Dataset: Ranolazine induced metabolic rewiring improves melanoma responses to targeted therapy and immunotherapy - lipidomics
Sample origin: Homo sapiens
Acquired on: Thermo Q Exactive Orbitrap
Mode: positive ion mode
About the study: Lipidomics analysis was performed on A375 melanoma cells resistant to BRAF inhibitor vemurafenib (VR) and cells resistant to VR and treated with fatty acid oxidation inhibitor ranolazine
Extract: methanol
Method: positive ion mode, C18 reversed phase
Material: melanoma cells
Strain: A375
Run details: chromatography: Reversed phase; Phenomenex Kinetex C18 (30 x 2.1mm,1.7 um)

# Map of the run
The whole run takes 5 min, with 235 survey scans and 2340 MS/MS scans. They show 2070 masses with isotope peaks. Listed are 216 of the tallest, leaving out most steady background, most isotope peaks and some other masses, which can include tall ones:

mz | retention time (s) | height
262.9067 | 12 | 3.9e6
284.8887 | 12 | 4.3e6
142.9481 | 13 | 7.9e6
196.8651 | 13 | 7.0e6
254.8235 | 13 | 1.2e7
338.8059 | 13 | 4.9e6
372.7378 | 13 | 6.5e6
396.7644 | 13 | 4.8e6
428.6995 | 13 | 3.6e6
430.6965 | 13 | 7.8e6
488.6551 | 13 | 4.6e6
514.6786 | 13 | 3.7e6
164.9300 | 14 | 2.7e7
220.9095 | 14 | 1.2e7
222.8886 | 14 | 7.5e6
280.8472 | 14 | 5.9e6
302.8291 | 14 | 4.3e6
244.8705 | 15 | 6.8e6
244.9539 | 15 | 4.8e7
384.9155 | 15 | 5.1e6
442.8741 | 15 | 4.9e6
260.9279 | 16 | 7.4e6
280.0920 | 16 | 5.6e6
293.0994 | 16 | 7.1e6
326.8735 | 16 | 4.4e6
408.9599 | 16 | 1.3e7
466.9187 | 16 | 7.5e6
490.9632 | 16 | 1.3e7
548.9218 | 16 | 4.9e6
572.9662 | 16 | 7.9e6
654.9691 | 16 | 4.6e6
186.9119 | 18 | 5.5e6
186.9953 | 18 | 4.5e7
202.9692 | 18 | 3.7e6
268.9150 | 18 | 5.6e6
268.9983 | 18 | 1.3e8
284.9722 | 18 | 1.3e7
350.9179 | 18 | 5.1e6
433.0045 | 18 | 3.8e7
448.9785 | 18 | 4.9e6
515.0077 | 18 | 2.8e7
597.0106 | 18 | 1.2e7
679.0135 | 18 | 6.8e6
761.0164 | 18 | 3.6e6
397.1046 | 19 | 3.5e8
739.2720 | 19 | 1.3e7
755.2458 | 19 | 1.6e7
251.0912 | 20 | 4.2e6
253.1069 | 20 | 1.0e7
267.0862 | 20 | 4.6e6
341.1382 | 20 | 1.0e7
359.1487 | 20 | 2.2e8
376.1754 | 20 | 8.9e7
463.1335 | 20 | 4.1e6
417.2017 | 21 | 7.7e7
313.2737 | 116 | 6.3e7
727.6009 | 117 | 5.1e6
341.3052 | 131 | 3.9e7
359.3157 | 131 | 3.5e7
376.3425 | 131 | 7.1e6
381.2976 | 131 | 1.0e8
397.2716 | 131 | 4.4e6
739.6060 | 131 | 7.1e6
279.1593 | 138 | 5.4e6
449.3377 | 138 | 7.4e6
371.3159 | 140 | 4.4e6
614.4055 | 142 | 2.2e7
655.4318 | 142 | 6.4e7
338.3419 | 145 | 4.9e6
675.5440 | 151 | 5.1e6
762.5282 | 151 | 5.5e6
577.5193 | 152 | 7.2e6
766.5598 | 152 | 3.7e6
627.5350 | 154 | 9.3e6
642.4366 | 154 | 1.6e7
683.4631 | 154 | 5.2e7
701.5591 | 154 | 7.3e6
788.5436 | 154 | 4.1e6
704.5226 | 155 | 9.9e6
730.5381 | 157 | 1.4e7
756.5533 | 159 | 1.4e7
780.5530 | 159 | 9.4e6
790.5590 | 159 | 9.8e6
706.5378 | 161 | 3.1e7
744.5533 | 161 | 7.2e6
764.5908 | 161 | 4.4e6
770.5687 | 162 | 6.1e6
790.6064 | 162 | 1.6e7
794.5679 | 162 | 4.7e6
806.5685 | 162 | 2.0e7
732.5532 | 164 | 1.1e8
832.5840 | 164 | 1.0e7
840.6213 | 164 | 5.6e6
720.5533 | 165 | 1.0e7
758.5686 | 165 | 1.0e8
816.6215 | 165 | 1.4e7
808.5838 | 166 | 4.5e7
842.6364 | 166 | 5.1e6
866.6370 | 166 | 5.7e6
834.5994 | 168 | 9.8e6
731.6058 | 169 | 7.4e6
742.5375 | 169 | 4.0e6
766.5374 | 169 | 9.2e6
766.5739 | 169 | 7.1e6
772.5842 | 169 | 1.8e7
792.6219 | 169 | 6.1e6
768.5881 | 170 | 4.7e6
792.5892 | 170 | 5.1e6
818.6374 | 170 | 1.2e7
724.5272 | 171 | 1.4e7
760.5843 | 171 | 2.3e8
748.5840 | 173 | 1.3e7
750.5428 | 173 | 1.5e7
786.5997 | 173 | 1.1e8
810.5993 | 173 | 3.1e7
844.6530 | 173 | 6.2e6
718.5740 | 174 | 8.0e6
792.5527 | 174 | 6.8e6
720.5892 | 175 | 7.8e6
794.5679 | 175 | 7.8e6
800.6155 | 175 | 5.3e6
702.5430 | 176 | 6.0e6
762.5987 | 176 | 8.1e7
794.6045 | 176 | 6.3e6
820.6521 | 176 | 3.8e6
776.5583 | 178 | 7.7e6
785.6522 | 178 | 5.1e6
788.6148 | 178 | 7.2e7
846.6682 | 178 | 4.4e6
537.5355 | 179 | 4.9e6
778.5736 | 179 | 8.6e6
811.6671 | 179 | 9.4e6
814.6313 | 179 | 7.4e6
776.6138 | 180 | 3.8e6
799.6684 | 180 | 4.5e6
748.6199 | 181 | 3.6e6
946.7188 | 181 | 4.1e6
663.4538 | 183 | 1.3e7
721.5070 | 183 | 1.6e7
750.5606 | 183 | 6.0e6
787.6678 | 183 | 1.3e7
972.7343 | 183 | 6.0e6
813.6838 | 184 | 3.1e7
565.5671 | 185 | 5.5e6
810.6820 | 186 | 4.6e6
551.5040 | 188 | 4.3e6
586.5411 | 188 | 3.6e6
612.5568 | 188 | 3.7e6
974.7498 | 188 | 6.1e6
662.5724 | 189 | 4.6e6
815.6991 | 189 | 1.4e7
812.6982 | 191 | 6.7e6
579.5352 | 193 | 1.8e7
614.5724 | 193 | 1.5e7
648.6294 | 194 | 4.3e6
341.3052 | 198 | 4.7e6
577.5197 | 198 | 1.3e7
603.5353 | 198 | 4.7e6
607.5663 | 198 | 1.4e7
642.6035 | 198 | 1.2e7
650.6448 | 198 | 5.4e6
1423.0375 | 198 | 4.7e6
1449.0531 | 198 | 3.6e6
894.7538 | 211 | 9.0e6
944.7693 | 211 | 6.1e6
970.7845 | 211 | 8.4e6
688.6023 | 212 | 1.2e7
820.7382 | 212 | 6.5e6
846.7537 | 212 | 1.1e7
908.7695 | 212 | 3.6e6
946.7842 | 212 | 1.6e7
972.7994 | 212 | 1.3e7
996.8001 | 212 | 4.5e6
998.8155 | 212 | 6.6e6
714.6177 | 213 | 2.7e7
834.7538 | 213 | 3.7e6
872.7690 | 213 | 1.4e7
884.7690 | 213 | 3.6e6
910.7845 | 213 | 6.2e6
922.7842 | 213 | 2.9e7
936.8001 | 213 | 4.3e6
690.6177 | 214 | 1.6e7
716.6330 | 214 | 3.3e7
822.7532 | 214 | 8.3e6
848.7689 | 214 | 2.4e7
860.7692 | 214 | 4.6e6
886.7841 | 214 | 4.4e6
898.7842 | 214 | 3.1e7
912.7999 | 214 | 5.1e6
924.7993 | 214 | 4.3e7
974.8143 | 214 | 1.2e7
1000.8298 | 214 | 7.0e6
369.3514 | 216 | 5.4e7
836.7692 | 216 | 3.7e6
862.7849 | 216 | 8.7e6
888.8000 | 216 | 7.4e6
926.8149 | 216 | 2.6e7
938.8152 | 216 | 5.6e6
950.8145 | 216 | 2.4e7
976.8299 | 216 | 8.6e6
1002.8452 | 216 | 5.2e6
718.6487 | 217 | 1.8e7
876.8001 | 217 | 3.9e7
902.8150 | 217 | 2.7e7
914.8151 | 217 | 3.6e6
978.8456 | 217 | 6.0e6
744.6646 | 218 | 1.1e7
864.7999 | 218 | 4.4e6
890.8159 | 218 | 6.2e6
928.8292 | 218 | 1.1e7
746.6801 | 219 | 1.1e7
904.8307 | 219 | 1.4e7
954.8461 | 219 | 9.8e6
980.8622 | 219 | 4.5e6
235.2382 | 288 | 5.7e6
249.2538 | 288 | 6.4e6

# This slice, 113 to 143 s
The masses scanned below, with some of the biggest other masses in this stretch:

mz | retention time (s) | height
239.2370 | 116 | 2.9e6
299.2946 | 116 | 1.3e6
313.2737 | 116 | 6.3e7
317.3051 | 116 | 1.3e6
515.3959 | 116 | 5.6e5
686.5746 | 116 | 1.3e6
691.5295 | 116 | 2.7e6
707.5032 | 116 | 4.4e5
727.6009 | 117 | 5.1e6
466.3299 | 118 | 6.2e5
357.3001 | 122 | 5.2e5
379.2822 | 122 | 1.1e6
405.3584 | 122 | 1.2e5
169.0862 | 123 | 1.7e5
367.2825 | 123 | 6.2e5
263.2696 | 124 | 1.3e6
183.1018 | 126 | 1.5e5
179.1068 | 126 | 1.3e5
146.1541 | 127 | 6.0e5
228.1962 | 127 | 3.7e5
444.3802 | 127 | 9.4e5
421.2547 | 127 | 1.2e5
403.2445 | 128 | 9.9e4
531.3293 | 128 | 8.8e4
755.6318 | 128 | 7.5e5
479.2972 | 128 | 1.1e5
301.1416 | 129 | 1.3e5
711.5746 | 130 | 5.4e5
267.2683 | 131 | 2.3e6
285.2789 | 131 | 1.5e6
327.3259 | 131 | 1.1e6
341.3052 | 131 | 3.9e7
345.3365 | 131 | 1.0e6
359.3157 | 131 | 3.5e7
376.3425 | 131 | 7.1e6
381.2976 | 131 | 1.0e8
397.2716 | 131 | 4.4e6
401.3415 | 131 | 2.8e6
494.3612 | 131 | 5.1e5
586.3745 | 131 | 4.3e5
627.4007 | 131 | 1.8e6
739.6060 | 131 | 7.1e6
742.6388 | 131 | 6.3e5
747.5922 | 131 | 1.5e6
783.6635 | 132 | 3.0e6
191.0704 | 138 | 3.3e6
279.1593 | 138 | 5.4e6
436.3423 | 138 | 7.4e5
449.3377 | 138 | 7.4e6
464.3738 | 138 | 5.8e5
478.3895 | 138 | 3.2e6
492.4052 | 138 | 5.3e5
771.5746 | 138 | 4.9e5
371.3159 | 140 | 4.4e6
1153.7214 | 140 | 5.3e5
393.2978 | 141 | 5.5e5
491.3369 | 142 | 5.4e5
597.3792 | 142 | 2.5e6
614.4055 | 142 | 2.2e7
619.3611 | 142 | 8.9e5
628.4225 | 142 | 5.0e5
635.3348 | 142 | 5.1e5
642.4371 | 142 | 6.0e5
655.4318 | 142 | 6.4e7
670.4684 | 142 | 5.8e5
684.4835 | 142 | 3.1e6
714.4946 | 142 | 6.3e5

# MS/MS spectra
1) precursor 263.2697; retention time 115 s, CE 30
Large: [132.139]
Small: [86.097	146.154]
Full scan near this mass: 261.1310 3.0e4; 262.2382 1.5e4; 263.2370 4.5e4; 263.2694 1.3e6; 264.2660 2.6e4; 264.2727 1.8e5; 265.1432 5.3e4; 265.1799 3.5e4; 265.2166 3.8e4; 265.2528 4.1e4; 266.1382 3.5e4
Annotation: Ion formula probably C14H35N2O2+. This scan alone may not settle the call.
Peaks: 86.097: C5H12N+; 132.139: C7H18NO+ (C7H17NO lost); 146.154: C8H20NO+ (C6H15NO lost)

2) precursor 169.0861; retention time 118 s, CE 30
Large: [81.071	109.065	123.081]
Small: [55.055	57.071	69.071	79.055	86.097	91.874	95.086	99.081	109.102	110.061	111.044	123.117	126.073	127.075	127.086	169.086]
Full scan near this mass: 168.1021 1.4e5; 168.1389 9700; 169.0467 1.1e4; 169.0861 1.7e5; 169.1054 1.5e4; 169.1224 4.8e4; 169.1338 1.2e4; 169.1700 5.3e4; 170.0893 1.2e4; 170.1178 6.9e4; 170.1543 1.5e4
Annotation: Ion formula C9H13O3+; adduct and structure open.
Peaks: 55.055: C4H7+ (C5H6O3 lost); 57.071: C4H9+ (C5H4O3 lost); 79.055: C6H7+ (C3H6O3 lost); 81.071: C6H9+ (C3H4O3 lost); 95.086: C7H11+ (C2H2O3 lost); 99.081: C6H11O+ (C3H2O2 lost); 109.065: C7H9O+ (C2H4O2 lost); 111.044: C6H7O2+ (C3H6O lost); 123.081: C8H11O+ (CH2O2 lost); 127.075: C7H11O2+ (C2H2O lost); 169.086: C9H13O3+ (precursor)

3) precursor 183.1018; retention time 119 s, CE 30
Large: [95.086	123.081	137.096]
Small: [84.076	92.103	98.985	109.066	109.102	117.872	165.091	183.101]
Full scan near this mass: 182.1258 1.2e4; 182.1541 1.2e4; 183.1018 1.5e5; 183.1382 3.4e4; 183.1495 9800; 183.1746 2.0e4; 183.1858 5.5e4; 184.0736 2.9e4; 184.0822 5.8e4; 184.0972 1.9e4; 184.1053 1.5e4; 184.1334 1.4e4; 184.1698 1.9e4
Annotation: Likely formula C10H14O3 ([M+H]+, ion C10H15O3+).
Peaks: 95.086: C7H11+ (C3H4O3 lost); 109.066: C7H9O+ (C3H6O2 lost); 109.102: C8H13+ (C2H2O3 lost); 123.081: C8H11O+ (C2H4O2 lost); 137.096: C9H13O+ (CH2O2 lost); 165.091: C10H13O2+ (H2O lost); 183.101: C10H15O3+ (precursor)

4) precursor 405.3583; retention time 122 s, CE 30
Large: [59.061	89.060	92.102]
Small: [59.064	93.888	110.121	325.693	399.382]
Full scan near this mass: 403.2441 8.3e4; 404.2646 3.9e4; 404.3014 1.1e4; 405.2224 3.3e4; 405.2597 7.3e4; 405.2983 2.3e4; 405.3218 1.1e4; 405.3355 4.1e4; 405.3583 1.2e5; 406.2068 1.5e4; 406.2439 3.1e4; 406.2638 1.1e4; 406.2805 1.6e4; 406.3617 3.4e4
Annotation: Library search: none. Formula: undetermined. Small ions: 89.060 C4H9O2+, 59.061 C2H7N2+. Commonly read as 89.060 (polyethylene glycol unit), though other structures fit. The spectrum may be mixed.

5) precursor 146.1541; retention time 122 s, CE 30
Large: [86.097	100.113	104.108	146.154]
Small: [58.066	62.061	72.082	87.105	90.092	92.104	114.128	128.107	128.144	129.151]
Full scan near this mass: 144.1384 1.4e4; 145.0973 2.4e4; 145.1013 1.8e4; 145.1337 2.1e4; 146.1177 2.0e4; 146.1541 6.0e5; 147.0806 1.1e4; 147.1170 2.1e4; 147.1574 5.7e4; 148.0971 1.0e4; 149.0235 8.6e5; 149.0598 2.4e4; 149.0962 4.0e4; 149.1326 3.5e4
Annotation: Likely formula C8H19NO ([M+H]+, ion C8H20NO+). Class: Organonitrogen compounds.
Structure candidates for C8H19NO [M+H]+, most likely first: N-ethyl-N-propylpropan-1-amine oxide, CCC[N+]([O-])(CC)CCC 31%; CCCC[N+](C)([O-])CCC (in silico) 6%; something else 63%
Peaks: 58.066: C3H8N+ (C5H12O lost); 62.061: C2H8NO+ (C6H12 lost); 72.082: C4H10N+ (C4H10O lost); 86.097: C5H12N+ (C3H8O lost); 90.092: C4H12NO+ (C4H8 lost); 100.113: C6H14N+ (C2H6O lost); 104.108: C5H14NO+ (C3H6 lost); 128.144: C8H18N+ (H2O lost); 146.154: C8H20NO+ (precursor)

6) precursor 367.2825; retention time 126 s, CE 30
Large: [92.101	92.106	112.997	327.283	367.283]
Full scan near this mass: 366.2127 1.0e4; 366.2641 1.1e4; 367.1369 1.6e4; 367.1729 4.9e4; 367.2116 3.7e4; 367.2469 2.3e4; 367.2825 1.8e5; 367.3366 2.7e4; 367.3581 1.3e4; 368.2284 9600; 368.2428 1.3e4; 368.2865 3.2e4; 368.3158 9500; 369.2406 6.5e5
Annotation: Ion formula C20H40NaO4+; adduct and structure open. This ion alone may not settle the call. Some main peaks are unassigned, so the spectrum may be mixed.

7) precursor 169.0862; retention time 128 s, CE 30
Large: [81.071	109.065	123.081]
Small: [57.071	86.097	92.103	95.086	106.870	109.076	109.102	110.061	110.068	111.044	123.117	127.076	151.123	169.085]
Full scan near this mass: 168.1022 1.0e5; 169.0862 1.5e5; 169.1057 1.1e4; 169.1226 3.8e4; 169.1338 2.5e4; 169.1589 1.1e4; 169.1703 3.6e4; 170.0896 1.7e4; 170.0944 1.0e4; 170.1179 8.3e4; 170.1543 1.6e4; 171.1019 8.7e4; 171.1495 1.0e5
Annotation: Best formula C9H12O3 as [M+H]+; not identified further.
Peaks: 57.071: C4H9+ (C5H4O3 lost); 81.071: C6H9+ (C3H4O3 lost); 95.086: C7H11+ (C2H2O3 lost); 109.065: C7H9O+ (C2H4O2 lost); 111.044: C6H7O2+ (C3H6O lost); 123.081: C8H11O+ (CH2O2 lost); 127.076: C7H11O2+ (C2H2O lost); 169.085: C9H13O3+ (precursor)

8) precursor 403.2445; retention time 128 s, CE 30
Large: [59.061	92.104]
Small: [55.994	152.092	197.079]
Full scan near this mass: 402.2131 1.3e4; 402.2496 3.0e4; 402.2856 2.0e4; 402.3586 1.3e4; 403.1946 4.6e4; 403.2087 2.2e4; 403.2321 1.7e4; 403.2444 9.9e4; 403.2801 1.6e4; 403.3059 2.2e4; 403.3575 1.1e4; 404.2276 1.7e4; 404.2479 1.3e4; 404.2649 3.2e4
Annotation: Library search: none. Ranked ion formulas (unconfirmed): C19H35N2O7+, score 0.38. Small ions: 59.061 C2H7N2+. The spectrum may be mixed.

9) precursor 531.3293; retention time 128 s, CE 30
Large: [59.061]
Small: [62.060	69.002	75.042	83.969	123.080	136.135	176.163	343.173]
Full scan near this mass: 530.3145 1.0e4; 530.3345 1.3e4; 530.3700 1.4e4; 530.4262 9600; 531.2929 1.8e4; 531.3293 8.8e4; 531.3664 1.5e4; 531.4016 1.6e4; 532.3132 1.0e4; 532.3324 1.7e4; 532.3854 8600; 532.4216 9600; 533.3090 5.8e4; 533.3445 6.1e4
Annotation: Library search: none. Formula: undetermined. Small ions: 62.060 C2H8NO+, 59.061 C2H7N2+.

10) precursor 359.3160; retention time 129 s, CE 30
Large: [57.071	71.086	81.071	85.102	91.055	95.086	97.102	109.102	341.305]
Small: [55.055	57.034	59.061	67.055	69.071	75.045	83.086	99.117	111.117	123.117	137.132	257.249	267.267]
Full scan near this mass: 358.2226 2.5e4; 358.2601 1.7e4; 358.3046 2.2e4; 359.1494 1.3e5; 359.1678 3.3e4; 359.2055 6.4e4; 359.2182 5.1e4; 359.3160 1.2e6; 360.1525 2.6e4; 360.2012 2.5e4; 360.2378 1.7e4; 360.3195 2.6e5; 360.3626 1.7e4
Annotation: C21H42O4, seen as [M+H]+: MG 18:0. Belongs to monoacylglycerol.
Peaks: 55.055: C4H7+; 57.034: C3H5O+; 57.071: C4H9+; 67.055: C5H7+; 69.071: C5H9+; 71.086: C5H11+; 75.045: C3H7O2+; 81.071: C6H9+; 83.086: C6H11+; 85.102: C6H13+; 95.086: C7H11+; 97.102: C7H13+; 99.117: C7H15+; 109.102: C8H13+; 111.117: C8H15+; 123.117: C9H15+; 137.132: C10H17+; 341.305: C21H41O3+ (H2O lost)

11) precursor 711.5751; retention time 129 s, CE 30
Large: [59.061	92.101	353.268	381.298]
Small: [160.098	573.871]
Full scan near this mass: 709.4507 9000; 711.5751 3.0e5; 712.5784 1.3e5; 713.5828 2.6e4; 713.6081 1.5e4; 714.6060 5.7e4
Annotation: Tentatively the lipid MG 17:0 (C20H40O4, [2M+Na]+). This ion alone may not settle the call.
Peaks: 353.268: C19H38NaO4+; 381.298: C21H42NaO4+

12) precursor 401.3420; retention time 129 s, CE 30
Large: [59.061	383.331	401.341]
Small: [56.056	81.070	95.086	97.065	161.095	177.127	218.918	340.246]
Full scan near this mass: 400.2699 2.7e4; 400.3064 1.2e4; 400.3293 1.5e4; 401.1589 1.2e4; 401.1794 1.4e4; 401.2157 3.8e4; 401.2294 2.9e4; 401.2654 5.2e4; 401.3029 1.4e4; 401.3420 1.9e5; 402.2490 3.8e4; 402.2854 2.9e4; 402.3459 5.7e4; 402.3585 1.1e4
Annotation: Ion formula C27H45O2+; adduct and structure open.

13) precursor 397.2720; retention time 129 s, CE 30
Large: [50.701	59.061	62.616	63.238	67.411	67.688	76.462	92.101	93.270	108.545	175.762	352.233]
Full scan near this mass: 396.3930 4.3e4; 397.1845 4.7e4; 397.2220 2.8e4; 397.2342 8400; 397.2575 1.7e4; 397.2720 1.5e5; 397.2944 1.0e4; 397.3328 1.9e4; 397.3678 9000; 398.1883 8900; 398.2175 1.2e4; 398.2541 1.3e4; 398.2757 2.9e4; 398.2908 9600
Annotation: Comes out with scan 10, and together they fit one molecule, C21H42O4, as [M+H]+ there and [M+K]+ here. That would make the ion C21H42KO4+.

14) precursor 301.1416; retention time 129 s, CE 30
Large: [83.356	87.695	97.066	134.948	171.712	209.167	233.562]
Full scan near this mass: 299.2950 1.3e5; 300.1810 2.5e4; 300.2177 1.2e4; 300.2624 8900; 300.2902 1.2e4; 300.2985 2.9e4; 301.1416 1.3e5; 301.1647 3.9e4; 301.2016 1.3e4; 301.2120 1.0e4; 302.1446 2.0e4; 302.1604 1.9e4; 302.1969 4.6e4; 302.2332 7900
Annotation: Ion formula C16H22NaO4+; adduct and structure open. This ion alone may not settle the call. Some main peaks are unassigned, so the spectrum may be mixed.

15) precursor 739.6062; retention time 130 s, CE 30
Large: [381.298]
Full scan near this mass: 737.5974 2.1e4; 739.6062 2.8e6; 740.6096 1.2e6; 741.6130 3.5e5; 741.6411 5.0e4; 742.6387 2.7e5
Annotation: Elutes with scan 10, and together they fit one molecule, C21H42O4, as [M+H]+ there and [2M+Na]+ here. That would make the ion C42H84NaO8+.
Peaks: 381.298: C21H42NaO4+

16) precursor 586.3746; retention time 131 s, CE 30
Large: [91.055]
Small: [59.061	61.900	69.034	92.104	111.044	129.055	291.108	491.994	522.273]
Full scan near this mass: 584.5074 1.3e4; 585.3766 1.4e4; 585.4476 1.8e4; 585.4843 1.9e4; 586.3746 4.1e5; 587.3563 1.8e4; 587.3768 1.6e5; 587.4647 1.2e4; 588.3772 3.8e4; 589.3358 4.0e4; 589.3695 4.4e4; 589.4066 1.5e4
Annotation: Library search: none. Formula: undetermined. Small ions: 91.055 C7H7+, 69.034 C4H5O+, 59.061 C2H7N2+. Commonly read as 91.055 (benzyl or tropylium), though other structures fit.

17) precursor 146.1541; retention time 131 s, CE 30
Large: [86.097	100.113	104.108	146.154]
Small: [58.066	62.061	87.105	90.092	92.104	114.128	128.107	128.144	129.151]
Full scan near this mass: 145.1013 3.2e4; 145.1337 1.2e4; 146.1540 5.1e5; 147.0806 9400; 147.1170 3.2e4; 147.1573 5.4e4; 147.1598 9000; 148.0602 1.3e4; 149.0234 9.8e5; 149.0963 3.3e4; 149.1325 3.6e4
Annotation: Likely formula C8H19NO ([M+H]+, ion C8H20NO+). Class: Organonitrogen compounds.
Structure candidates for C8H19NO [M+H]+, most likely first: N-ethyl-N-propylpropan-1-amine oxide, CCC[N+]([O-])(CC)CCC 31%; CCCC[N+](C)([O-])CCC (in silico) 6%; something else 63%
Peaks: 58.066: C3H8N+ (C5H12O lost); 62.061: C2H8NO+ (C6H12 lost); 86.097: C5H12N+ (C3H8O lost); 100.113: C6H14N+ (C2H6O lost); 104.108: C5H14NO+ (C3H6 lost); 128.144: C8H18N+ (H2O lost); 146.154: C8H20NO+ (precursor)

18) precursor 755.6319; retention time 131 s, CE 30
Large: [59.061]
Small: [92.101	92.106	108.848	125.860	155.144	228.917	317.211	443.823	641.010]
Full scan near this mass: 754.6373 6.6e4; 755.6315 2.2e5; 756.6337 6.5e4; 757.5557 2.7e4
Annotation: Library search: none. Formula: undetermined. Small ions: 155.144 C10H19O+, 59.061 C2H7N2+.

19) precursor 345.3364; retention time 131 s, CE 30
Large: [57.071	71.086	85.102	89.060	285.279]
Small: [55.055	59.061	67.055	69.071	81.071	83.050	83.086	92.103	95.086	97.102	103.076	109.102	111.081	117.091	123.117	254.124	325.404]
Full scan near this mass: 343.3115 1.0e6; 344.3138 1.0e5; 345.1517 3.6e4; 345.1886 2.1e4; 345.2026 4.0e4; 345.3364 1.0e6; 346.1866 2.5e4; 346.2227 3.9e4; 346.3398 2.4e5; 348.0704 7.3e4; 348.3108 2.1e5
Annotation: Ion formula probably C21H45O3+. This ion alone may not settle the call.
Peaks: 55.055: C4H7+; 57.071: C4H9+; 67.055: C5H7+; 69.071: C5H9+; 71.086: C5H11+; 81.071: C6H9+; 83.050: C5H7O+; 83.086: C6H11+; 85.102: C6H13+; 95.086: C7H11+; 97.102: C7H13+; 103.076: C5H11O2+; 109.102: C8H13+; 111.081: C7H11O+; 117.091: C6H13O2+; 123.117: C9H15+

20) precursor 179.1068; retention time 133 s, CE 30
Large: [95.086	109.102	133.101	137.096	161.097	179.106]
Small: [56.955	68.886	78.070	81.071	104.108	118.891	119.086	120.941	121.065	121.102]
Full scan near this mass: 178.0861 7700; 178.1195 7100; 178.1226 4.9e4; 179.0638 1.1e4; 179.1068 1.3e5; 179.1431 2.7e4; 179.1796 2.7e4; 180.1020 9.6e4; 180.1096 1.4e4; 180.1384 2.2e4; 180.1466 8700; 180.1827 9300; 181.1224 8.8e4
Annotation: Ion formula C11H15O2+; adduct and structure open.
Peaks: 81.071: C6H9+ (C5H6O2 lost); 95.086: C7H11+ (C4H4O2 lost); 109.102: C8H13+ (C3H2O2 lost); 119.086: C9H11+ (C2H4O2 lost); 121.065: C8H9O+ (C3H6O lost); 121.102: C9H13+ (C2H2O2 lost); 133.101: C10H13+ (CH2O2 lost); 137.096: C9H13O+ (C2H2O lost); 161.097: C11H13O+ (H2O lost); 179.106: C11H15O2+ (precursor)

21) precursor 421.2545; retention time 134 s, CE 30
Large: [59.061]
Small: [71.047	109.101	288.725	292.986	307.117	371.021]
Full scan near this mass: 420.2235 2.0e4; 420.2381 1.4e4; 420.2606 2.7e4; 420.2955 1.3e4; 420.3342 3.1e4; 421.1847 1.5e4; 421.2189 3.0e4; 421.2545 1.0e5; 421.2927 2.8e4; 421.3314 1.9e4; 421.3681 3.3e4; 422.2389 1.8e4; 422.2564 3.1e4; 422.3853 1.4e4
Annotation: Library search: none. Ranked ion formulas (unconfirmed): C19H37N2O8+, score 0.11. Small ions: 109.101 C8H13+, 59.061 C2H7N2+. The spectrum may be mixed.

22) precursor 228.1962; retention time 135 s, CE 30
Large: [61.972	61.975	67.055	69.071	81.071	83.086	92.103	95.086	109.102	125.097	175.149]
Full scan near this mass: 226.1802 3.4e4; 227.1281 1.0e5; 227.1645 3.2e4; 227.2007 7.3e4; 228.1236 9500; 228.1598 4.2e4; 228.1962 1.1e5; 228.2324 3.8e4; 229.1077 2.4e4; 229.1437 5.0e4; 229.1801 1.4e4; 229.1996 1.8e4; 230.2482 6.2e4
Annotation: Ion formula C13H26NO2+; adduct and structure open.
Peaks: 67.055: C5H7+ (C8H19NO2 lost); 69.071: C5H9+ (C8H17NO2 lost); 81.071: C6H9+ (C7H17NO2 lost); 83.086: C6H11+ (C7H15NO2 lost); 95.086: C7H11+ (C6H15NO2 lost); 109.102: C8H13+ (C5H13NO2 lost); 125.097: C8H13O+ (C5H13NO lost); 175.149: C13H19+ (2 H2O + NH3 lost)

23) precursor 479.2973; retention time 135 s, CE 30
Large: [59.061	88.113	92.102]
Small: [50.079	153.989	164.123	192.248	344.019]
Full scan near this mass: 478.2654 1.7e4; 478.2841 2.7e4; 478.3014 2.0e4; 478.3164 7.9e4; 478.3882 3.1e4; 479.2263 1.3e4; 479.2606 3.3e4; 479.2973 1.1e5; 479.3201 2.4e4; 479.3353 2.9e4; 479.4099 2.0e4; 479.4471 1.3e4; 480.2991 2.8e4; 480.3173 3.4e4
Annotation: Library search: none. Formula: undetermined. Small ions: 88.113 C5H14N+, 59.061 C2H7N2+. The spectrum may be mixed.

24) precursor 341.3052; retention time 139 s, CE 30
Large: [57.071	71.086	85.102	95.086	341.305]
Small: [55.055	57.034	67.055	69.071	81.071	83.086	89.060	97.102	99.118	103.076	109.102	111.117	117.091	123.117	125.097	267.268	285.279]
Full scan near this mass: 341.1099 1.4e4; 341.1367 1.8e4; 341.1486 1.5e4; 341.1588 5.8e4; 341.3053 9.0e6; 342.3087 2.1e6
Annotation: Comes out with scan 10, and the two masses fit one molecule, C21H42O4, as [M+H]+ there and [M+H-H2O]+ here. That would make the ion C21H41O3+.
Peaks: 55.055: C4H7+; 57.034: C3H5O+; 57.071: C4H9+; 67.055: C5H7+; 69.071: C5H9+; 71.086: C5H11+; 81.071: C6H9+; 83.086: C6H11+; 85.102: C6H13+; 95.086: C7H11+; 97.102: C7H13+; 99.118: C7H15+; 103.076: C5H11O2+; 109.102: C8H13+; 111.117: C8H15+; 123.117: C9H15+; 341.305: C21H41O3+ (precursor)

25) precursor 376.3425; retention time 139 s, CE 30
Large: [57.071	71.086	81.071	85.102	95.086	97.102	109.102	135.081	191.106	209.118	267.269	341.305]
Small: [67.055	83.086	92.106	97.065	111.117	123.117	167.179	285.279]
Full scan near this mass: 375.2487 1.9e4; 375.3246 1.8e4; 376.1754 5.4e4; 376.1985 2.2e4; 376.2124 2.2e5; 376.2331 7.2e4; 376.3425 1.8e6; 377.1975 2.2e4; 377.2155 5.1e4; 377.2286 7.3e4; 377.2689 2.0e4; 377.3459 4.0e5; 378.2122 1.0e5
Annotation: Elutes with scan 10, and the two masses fit one molecule, C21H42O4, as [M+H]+ there and [M+NH4]+ here. Lipid MG 18:0 (C21H42O4, [M+NH4]+); chains and positions are not fixed.
Peaks: 57.071: C4H9+; 67.055: C5H7+; 71.086: C5H11+; 81.071: C6H9+; 83.086: C6H11+; 85.102: C6H13+; 95.086: C7H11+; 97.065: C6H9O+; 97.102: C7H13+; 109.102: C8H13+; 111.117: C8H15+; 123.117: C9H15+; 135.081: C9H11O+; 267.269: C18H35O+; 285.279: C18H37O2+ (C3H9NO2 lost); 341.305: C21H41O3+ (H2O + NH3 lost)

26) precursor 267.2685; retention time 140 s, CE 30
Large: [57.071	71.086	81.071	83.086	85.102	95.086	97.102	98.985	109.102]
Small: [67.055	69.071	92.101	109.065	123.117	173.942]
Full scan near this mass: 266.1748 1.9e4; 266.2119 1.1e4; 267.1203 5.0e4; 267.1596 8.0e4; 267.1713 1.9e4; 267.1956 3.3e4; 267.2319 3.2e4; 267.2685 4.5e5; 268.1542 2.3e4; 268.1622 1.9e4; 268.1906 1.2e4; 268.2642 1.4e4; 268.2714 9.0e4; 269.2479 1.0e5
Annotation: Ion formula C18H35O+; adduct and structure open. Class: Fatty Acyls.
Peaks: 57.071: C4H9+; 67.055: C5H7+; 69.071: C5H9+ (C13H26O lost); 71.086: C5H11+ (C13H24O lost); 81.071: C6H9+ (C12H26O lost); 83.086: C6H11+ (C12H24O lost); 85.102: C6H13+ (C12H22O lost); 95.086: C7H11+ (C11H24O lost); 97.102: C7H13+ (C11H22O lost); 109.102: C8H13+ (C10H22O lost); 123.117: C9H15+ (C9H20O lost)

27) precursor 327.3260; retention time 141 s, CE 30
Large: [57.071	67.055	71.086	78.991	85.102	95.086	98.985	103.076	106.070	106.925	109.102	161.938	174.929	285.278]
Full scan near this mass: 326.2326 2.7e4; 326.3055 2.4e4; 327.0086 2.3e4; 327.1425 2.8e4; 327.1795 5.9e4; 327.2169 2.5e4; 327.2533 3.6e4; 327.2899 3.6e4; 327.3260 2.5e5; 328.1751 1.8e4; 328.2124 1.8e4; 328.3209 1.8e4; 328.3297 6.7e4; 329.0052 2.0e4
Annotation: Ion formula C21H43O2+; adduct and structure open.
Structure candidates for C21H42O2 [M+H]+, most likely first: Heneicosanoic acid, CCCCCCCCCCCCCCCCCCCCC(=O)O 29%; propyl octadecanoate, CCCCCCCCCCCCCCCCCC(=O)OCCC 7%; Methyl arachidate, CCCCCCCCCCCCCCCCCCCC(=O)OC 6%; something else 58%
Peaks: 57.071: C4H9+; 67.055: C5H7+; 71.086: C5H11+; 85.102: C6H13+; 95.086: C7H11+; 103.076: C5H11O2+; 109.102: C8H13+

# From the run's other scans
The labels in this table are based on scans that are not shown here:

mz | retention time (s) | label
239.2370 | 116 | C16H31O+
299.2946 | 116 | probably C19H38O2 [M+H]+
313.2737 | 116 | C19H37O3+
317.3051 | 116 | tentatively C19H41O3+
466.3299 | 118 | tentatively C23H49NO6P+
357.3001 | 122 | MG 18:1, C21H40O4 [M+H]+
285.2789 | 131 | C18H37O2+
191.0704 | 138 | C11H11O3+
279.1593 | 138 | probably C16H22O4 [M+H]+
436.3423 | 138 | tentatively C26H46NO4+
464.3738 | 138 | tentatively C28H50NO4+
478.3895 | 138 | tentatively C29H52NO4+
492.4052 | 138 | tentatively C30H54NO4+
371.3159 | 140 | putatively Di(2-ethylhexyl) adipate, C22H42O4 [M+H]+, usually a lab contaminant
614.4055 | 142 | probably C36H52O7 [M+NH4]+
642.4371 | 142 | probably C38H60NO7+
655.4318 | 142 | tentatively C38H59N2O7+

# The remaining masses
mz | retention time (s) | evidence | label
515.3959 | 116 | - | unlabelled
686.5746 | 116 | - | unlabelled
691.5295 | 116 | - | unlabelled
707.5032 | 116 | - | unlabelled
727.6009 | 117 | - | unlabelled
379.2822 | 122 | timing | probably [M+Na]+ of the molecule that gives 357.3001 (MG 18:1)
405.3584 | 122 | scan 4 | unlabelled
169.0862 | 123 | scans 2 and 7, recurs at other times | probably C9H12O3 [M+H]+ (perhaps background, or a peak's tail)
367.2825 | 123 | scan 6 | probably C20H40NaO4+ (the spectrum may be mixed)
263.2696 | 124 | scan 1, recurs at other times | tentatively C14H35N2O2+ (perhaps background, or a peak's tail)
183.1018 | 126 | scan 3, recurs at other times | probably C10H14O3 [M+H]+ (perhaps background, or a peak's tail)
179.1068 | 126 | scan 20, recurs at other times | C11H15O2+ (perhaps background, or a peak's tail)
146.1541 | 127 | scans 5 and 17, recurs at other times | probably C8H19NO [M+H]+ (perhaps background, or a peak's tail)
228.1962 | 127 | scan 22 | C13H26NO2+
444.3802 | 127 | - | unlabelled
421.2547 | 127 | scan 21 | unlabelled
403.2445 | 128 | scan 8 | unlabelled
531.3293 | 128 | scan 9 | unlabelled
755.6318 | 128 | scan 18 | unlabelled
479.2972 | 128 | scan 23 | unlabelled
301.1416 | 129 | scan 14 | probably C16H22NaO4+ (the spectrum may be mixed)
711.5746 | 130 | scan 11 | tentatively MG 17:0, C20H40O4 [2M+Na]+
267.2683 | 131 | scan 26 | C18H35O+
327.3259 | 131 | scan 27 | C21H43O2+
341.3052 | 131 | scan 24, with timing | probably [M+H-H2O]+ of the molecule that gives 359.3157 (putatively MG 18:0)
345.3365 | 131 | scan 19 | tentatively C21H45O3+
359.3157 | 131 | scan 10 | putatively MG 18:0, C21H42O4 [M+H]+
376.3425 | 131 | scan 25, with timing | probably [M+NH4]+ of the molecule that gives 359.3157 (putatively MG 18:0)
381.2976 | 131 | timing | probably [M+Na]+ of the molecule that gives 359.3157 (putatively MG 18:0)
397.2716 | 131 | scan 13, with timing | probably [M+K]+ of the molecule that gives 359.3157 (putatively MG 18:0)
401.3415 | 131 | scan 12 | probably C27H45O2+
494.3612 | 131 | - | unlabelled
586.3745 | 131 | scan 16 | unlabelled
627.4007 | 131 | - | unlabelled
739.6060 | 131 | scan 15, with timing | probably [2M+Na]+ of the molecule that gives 359.3157 (putatively MG 18:0)
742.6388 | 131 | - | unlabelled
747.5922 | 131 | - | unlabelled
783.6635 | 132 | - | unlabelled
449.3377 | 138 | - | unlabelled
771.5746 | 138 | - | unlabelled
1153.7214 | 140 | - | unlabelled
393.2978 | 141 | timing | probably [M+Na]+ of the molecule that gives 371.3159 (putatively Di(2-ethylhexyl) adipate), usually a lab contaminant
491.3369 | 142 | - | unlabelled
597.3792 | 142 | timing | probably [M+H]+ of the molecule that gives 614.4055 (C36H52O7)
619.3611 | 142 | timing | probably [M+Na]+ of the molecule that gives 614.4055 (C36H52O7)
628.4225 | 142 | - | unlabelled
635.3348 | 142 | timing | probably [M+K]+ of the molecule that gives 614.4055 (C36H52O7)
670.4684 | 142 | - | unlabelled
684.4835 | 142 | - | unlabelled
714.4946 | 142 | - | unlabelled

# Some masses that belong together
- At 122 s, 2 masses probably come from one molecule, MG 18:1 (C21H40O4): 357.3001 [M+H]+ and 379.2822 [M+Na]+.
- At 131 s, 6 masses probably come from one molecule, putatively MG 18:0 (C21H42O4): 359.3157 [M+H]+, 381.2976 [M+Na]+, 376.3425 [M+NH4]+, 397.2716 [M+K]+, 341.3052 [M+H-H2O]+ and 739.6060 [2M+Na]+.
- At 140 s, 2 masses probably come from one molecule, putatively Di(2-ethylhexyl) adipate (C22H42O4), usually a lab contaminant: 371.3159 [M+H]+ and 393.2978 [M+Na]+.
- At 142 s, 4 masses probably come from one molecule, C36H52O7: 614.4055 [M+NH4]+, 597.3792 [M+H]+, 619.3611 [M+Na]+ and 635.3348 [M+K]+.